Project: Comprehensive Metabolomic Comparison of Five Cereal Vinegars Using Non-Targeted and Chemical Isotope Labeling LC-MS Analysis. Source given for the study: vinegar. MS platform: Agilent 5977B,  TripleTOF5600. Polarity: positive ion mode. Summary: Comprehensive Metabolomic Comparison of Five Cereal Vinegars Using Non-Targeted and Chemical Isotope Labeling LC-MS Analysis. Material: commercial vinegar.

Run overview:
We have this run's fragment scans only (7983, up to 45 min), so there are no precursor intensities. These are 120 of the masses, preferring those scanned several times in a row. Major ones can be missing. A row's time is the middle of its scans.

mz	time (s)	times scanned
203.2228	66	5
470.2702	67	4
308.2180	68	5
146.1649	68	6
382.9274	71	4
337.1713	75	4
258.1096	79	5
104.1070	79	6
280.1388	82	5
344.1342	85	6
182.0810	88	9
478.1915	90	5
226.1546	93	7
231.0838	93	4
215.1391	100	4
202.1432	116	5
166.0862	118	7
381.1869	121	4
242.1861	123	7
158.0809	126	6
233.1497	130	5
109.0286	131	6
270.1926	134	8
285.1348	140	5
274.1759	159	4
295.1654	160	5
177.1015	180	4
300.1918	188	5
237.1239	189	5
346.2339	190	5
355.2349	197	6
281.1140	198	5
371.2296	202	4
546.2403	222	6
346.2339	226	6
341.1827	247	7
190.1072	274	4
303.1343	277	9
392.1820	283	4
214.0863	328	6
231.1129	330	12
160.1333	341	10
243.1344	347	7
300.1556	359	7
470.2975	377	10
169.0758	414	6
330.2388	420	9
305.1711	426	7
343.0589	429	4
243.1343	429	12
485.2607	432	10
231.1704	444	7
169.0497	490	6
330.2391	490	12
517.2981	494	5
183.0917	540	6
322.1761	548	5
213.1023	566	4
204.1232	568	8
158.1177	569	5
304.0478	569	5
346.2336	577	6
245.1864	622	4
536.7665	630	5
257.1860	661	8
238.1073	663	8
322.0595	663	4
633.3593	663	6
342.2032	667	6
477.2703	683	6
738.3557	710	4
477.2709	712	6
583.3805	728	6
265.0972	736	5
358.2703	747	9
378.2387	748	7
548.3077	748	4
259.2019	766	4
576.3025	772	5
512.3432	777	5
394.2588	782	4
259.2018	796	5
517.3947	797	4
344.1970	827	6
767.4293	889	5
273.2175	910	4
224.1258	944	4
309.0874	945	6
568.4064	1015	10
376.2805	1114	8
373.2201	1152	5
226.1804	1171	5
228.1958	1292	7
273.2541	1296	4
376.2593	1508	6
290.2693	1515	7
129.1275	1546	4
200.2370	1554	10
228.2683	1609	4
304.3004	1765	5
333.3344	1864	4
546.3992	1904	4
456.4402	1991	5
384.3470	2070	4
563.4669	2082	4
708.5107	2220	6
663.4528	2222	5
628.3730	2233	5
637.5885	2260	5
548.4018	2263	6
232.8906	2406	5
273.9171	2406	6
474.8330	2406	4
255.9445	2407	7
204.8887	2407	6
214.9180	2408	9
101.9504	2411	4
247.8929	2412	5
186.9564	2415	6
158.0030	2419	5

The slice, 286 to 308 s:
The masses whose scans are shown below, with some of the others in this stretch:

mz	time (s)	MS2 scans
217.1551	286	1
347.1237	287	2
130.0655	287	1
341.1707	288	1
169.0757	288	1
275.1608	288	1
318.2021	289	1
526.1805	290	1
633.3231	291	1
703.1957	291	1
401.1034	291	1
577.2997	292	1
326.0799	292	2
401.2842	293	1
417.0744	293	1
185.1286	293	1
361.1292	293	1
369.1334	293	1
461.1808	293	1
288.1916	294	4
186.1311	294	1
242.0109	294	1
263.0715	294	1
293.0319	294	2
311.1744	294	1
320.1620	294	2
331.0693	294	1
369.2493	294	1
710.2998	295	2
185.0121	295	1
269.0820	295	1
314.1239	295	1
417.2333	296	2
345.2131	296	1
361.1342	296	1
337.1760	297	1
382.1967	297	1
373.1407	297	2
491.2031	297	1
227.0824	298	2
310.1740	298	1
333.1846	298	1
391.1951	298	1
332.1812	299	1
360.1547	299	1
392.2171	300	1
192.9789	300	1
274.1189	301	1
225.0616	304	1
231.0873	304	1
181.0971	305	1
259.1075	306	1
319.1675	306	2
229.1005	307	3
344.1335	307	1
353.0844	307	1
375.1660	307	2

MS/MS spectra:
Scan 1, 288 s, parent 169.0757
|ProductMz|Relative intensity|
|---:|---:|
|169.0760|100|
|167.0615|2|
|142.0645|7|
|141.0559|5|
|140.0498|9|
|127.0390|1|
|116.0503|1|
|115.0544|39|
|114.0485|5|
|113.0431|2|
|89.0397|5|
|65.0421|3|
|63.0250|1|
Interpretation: Likely 5-Carboline, c1ccc2c(c1)[nH]c1ccncc12 or a close isomer (C11H8N2, [M+H]+).
Peak assignments: 89.0397: C7H5+; 115.0544: C9H7+; 140.0498: C10H6N+; 142.0645: C10H8N+; 169.0760: precursor

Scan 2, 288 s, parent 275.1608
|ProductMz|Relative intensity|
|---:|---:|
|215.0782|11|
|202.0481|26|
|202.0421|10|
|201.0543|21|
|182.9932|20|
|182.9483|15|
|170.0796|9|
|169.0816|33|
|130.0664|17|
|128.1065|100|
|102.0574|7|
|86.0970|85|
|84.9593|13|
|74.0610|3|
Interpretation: By mass alone: 130.0664 C9H8N+, 86.0970 C5H12N+. Commonly read as 130.0664 (indole methylene), 86.0970 (leucine or isoleucine immonium), though other structures fit. Tentative formulas, best first: C12H23N2O5+, score 0.32.

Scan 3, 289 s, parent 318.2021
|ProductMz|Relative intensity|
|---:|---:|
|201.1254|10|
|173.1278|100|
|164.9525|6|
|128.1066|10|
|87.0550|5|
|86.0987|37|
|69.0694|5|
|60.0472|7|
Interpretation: C14H28N3O5+; most likely C14H27N3O5 as [M+H]+. No structure assigned.
Peak assignments: 69.0694: C5H9+; 87.0550: C3H7N2O+; 128.1066: C7H14NO+; 173.1278: C8H17N2O2+; 201.1254: C12H15N3+•
Possible structures for C14H27N3O5 [M+H]+ (probability): Ser-Ile-Val, CCC(C)C(NC(=O)C(N)CO)C(=O)NC(C(=O)O)C(C)C, p=24%; Ser-Leu-Val, CC(C)CC(NC(=O)C(N)CO)C(=O)NC(C(=O)O)C(C)C, p=11%; none of these, p=65%

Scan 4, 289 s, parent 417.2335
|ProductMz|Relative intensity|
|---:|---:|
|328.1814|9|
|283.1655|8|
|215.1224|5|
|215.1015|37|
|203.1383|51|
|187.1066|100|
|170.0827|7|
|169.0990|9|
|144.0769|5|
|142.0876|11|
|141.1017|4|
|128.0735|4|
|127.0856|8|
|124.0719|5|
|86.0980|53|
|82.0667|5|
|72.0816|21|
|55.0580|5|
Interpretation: By mass alone: 142.0876 C7H12NO2+, 72.0816 C4H10N+.

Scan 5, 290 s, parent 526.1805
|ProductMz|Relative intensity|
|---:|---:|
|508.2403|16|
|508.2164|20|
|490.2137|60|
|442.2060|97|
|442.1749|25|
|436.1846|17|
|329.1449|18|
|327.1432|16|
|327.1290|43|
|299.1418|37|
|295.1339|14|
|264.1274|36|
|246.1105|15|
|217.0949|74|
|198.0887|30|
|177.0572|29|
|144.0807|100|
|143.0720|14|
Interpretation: By mass alone: 144.0807 C10H10N+.

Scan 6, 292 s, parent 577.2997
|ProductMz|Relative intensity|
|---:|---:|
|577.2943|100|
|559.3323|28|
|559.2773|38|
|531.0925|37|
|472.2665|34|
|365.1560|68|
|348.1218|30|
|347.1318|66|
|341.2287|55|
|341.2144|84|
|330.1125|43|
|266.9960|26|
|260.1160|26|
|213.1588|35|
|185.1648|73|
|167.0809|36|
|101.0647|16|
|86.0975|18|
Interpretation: By mass alone: 86.0975 C5H12N+. Commonly read as 86.0975 (leucine or isoleucine immonium), though other structures fit.

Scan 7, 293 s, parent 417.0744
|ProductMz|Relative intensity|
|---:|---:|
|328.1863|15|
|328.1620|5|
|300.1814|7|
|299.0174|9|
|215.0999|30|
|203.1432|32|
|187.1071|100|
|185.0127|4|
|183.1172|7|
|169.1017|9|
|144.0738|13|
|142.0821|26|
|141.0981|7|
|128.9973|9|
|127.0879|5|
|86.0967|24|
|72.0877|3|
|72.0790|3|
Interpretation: By mass alone: 169.1017 C13H13+, 86.0967 C5H12N+. Commonly read as 86.0967 (leucine or isoleucine immonium), though other structures fit.

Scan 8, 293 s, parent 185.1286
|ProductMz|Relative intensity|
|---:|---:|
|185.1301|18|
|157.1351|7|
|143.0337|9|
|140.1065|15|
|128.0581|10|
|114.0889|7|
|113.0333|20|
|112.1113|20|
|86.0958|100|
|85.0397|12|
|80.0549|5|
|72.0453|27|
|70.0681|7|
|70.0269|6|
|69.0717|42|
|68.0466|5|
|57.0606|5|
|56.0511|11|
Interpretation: C9H17N2O2+; most likely C9H16N2O2 as [M+H]+. No structure assigned. A better scan would help confirm this.
Peak assignments: 72.0453: C3H6NO+; 85.0397: C3H5N2O+; 86.0958: C5H12N+; 112.1113: C7H14N+; 140.1065: C8H14NO+; 185.1301: precursor

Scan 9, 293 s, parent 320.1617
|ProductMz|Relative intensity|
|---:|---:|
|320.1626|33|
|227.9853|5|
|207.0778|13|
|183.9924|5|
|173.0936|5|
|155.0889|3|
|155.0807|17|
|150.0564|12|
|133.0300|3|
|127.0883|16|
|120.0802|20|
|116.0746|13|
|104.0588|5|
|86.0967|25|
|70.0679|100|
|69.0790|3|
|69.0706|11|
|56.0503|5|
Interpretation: Ion formula C16H22N3O4+; adduct and structure open.

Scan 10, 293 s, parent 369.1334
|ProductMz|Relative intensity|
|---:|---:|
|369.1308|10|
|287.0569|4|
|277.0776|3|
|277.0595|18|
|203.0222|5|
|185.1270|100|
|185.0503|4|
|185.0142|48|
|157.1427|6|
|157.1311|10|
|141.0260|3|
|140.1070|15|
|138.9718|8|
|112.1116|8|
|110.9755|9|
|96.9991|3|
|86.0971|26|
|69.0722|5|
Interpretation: By mass alone: 112.1116 C7H14N+, 86.0971 C5H12N+. Commonly read as 86.0971 (leucine or isoleucine immonium), though other structures fit.

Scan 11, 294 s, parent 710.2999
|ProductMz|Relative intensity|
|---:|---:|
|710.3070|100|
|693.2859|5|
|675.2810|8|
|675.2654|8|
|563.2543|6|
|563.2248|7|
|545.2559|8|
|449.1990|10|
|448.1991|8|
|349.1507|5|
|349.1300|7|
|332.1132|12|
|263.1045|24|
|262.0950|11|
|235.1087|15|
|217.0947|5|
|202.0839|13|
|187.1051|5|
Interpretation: Losses from the precursor: H2O + NH3 to 675.2654.

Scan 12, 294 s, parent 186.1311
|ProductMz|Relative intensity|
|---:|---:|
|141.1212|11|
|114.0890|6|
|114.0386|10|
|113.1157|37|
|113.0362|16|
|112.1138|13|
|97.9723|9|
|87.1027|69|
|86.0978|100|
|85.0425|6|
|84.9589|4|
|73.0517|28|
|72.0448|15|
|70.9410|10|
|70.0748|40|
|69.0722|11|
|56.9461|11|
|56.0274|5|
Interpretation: Ion formula C9H17N2O2+; adduct and structure open. The selected precursor is its M+1 isotope peak.

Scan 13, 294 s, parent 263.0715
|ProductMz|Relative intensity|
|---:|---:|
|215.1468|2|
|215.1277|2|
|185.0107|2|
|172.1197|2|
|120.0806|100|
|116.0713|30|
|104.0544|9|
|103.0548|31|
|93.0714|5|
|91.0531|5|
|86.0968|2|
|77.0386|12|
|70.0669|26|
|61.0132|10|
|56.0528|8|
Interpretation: By mass alone: 116.0713 C5H10NO2+, 77.0386 C6H5+.

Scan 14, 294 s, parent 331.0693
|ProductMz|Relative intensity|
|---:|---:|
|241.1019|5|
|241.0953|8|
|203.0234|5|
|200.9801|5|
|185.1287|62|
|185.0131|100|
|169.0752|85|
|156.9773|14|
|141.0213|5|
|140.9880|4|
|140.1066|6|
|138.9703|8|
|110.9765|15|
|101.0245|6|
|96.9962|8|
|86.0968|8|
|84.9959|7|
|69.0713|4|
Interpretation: Losses from the precursor: C6H10O4 to 185.0131. By mass alone: 86.0968 C5H12N+.

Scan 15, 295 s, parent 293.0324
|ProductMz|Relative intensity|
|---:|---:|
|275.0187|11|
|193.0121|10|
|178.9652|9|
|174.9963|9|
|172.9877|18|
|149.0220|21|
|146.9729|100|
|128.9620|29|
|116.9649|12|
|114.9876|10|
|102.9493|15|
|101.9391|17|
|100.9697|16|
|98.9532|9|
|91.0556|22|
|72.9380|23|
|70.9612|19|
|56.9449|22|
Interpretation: By mass alone: 91.0556 C7H7+. Commonly read as 91.0556 (benzyl or tropylium), though other structures fit.

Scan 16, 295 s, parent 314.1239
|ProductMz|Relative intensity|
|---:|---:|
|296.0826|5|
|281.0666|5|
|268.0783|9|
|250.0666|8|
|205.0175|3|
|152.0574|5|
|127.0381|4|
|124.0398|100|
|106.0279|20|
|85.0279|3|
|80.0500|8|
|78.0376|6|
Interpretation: C14H20NO7+; most likely C14H19NO7 as [M+H]+. No structure assigned.
Peak assignments: 80.0500: C5H6N+; 106.0279: C6H4NO+; 124.0398: C6H6NO2+
Possible structures for C14H19NO7 [M+H]+ (probability): CCOC1OC(COC(=O)c2cccnc2)C(O)C(O)C1O (in silico), p=17%; none of these, p=83%

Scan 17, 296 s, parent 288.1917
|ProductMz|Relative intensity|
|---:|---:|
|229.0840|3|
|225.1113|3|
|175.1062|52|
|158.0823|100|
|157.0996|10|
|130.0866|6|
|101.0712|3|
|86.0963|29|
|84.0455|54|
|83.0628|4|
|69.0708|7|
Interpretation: C13H26N3O4+; most likely C13H25N3O4 as [M+H]+. No structure assigned.
Peak assignments: 69.0708: C5H9+; 84.0455: C4H6NO+; 86.0963: C5H12N+; 130.0866: C6H12NO2+; 158.0823: C7H12NO3+

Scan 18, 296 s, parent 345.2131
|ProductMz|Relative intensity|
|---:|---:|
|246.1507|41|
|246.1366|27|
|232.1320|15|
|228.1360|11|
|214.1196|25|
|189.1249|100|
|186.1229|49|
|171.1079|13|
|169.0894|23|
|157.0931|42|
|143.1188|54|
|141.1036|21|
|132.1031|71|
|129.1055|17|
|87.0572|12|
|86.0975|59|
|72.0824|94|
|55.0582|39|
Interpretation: C15H29N4O5+; most likely C15H28N4O5 as [M+H]+. No structure assigned.
Peak assignments: 86.0975: C5H12N+; 132.1031: C6H14NO2+; 141.1036: C7H13N2O+; 143.1188: C7H15N2O+; 169.0894: C12H11N+•; 186.1229: C8H16N3O2+; 189.1249: C8H17N2O3+; 214.1196: C9H16N3O3+; 246.1366: C14H18N2O2+•

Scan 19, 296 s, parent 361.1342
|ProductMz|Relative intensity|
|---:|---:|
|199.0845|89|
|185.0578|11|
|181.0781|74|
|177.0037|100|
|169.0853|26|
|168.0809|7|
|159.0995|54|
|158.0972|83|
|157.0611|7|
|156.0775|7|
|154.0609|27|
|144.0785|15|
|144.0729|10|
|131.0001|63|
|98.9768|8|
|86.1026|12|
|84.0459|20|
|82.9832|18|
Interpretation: By mass alone: 158.0972 C11H12N+, 154.0609 C6H8N3O2+.

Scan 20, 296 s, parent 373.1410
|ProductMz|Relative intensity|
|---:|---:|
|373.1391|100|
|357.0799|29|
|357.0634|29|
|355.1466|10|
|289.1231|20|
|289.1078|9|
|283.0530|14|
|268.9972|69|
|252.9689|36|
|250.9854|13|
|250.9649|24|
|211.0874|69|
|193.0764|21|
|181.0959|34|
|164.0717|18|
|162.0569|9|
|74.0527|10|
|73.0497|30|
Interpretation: Losses from the precursor: C6H10O5 to 211.0874, C6H12O6 to 193.0764.

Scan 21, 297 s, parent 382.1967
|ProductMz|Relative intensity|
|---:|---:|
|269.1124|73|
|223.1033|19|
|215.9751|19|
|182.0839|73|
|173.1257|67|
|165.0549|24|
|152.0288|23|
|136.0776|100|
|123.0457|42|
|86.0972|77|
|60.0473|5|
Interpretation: Ion formula C18H28N3O6+; adduct and structure open. A better scan would help confirm this.

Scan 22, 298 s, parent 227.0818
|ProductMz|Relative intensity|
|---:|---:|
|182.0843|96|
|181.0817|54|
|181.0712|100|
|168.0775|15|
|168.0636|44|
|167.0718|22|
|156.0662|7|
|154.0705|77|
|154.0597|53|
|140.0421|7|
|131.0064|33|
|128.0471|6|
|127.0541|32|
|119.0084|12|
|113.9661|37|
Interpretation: Ion formula C13H11N2O2+; adduct and structure open. A better scan would help confirm this.

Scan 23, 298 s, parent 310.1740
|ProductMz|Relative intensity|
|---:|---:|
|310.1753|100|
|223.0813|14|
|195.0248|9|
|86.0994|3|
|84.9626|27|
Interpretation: Ion formula C13H25N3NaO4+; adduct and structure open. Another ion of the same compound would help confirm this.

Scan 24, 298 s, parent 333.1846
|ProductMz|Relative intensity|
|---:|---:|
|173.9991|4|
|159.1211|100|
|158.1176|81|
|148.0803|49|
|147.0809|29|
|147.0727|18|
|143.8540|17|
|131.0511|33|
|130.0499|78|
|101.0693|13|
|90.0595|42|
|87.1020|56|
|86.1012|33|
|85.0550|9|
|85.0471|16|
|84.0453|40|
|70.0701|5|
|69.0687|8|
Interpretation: Ion formula probably C14H26N3O6+. The selected precursor is its M+1 isotope peak.

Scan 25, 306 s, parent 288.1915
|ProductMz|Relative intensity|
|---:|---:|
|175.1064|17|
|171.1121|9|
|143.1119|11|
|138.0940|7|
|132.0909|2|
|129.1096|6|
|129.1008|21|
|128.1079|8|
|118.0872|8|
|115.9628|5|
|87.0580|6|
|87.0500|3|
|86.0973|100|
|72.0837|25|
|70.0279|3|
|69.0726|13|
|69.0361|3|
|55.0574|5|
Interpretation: C13H26N3O4+; most likely C13H25N3O4 as [M+H]+. No structure assigned. A better scan would help confirm this.
Peak assignments: 86.0973: C5H12N+; 118.0872: C5H12NO2+; 128.1079: C7H14NO+; 171.1121: C8H15N2O2+

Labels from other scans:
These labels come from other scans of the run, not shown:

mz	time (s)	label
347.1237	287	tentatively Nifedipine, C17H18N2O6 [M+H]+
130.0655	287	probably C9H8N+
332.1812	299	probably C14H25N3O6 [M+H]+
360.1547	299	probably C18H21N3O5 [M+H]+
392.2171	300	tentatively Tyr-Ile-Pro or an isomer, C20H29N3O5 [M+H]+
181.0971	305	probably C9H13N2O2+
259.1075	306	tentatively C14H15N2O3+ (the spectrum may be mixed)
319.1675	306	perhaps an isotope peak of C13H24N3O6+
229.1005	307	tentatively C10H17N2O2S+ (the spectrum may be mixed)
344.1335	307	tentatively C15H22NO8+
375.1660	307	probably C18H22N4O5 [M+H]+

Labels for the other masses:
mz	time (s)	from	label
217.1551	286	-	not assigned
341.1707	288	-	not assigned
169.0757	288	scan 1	likely 5-Carboline or an isomer, C11H8N2 [M+H]+
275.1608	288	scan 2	not assigned
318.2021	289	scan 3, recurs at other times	probably C14H27N3O5 [M+H]+ (perhaps background, or a peak's tail)
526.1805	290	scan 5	not assigned
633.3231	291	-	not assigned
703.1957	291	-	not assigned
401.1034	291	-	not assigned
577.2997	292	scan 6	not assigned
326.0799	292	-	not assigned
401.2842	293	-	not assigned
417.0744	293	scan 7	not assigned
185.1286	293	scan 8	probably C9H16N2O2 [M+H]+
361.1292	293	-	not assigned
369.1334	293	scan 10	not assigned
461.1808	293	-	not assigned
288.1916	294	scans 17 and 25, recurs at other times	probably C13H25N3O4 [M+H]+ (perhaps background, or a peak's tail)
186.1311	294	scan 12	perhaps an isotope peak of C9H17N2O2+
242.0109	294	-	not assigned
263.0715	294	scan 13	not assigned
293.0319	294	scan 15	not assigned
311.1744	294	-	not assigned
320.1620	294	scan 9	probably C16H22N3O4+
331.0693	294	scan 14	not assigned
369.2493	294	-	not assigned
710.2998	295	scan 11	not assigned
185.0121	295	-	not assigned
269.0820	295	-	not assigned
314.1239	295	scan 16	probably C14H19NO7 [M+H]+
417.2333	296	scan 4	not assigned
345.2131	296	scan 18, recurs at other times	probably C15H28N4O5 [M+H]+ (perhaps background, or a peak's tail)
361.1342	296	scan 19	not assigned
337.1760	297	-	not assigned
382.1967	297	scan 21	probably C18H28N3O6+
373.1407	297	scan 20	not assigned
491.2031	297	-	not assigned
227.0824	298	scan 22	probably C13H11N2O2+
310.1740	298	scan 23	probably C13H25N3NaO4+
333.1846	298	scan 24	perhaps an isotope peak of C14H26N3O6+
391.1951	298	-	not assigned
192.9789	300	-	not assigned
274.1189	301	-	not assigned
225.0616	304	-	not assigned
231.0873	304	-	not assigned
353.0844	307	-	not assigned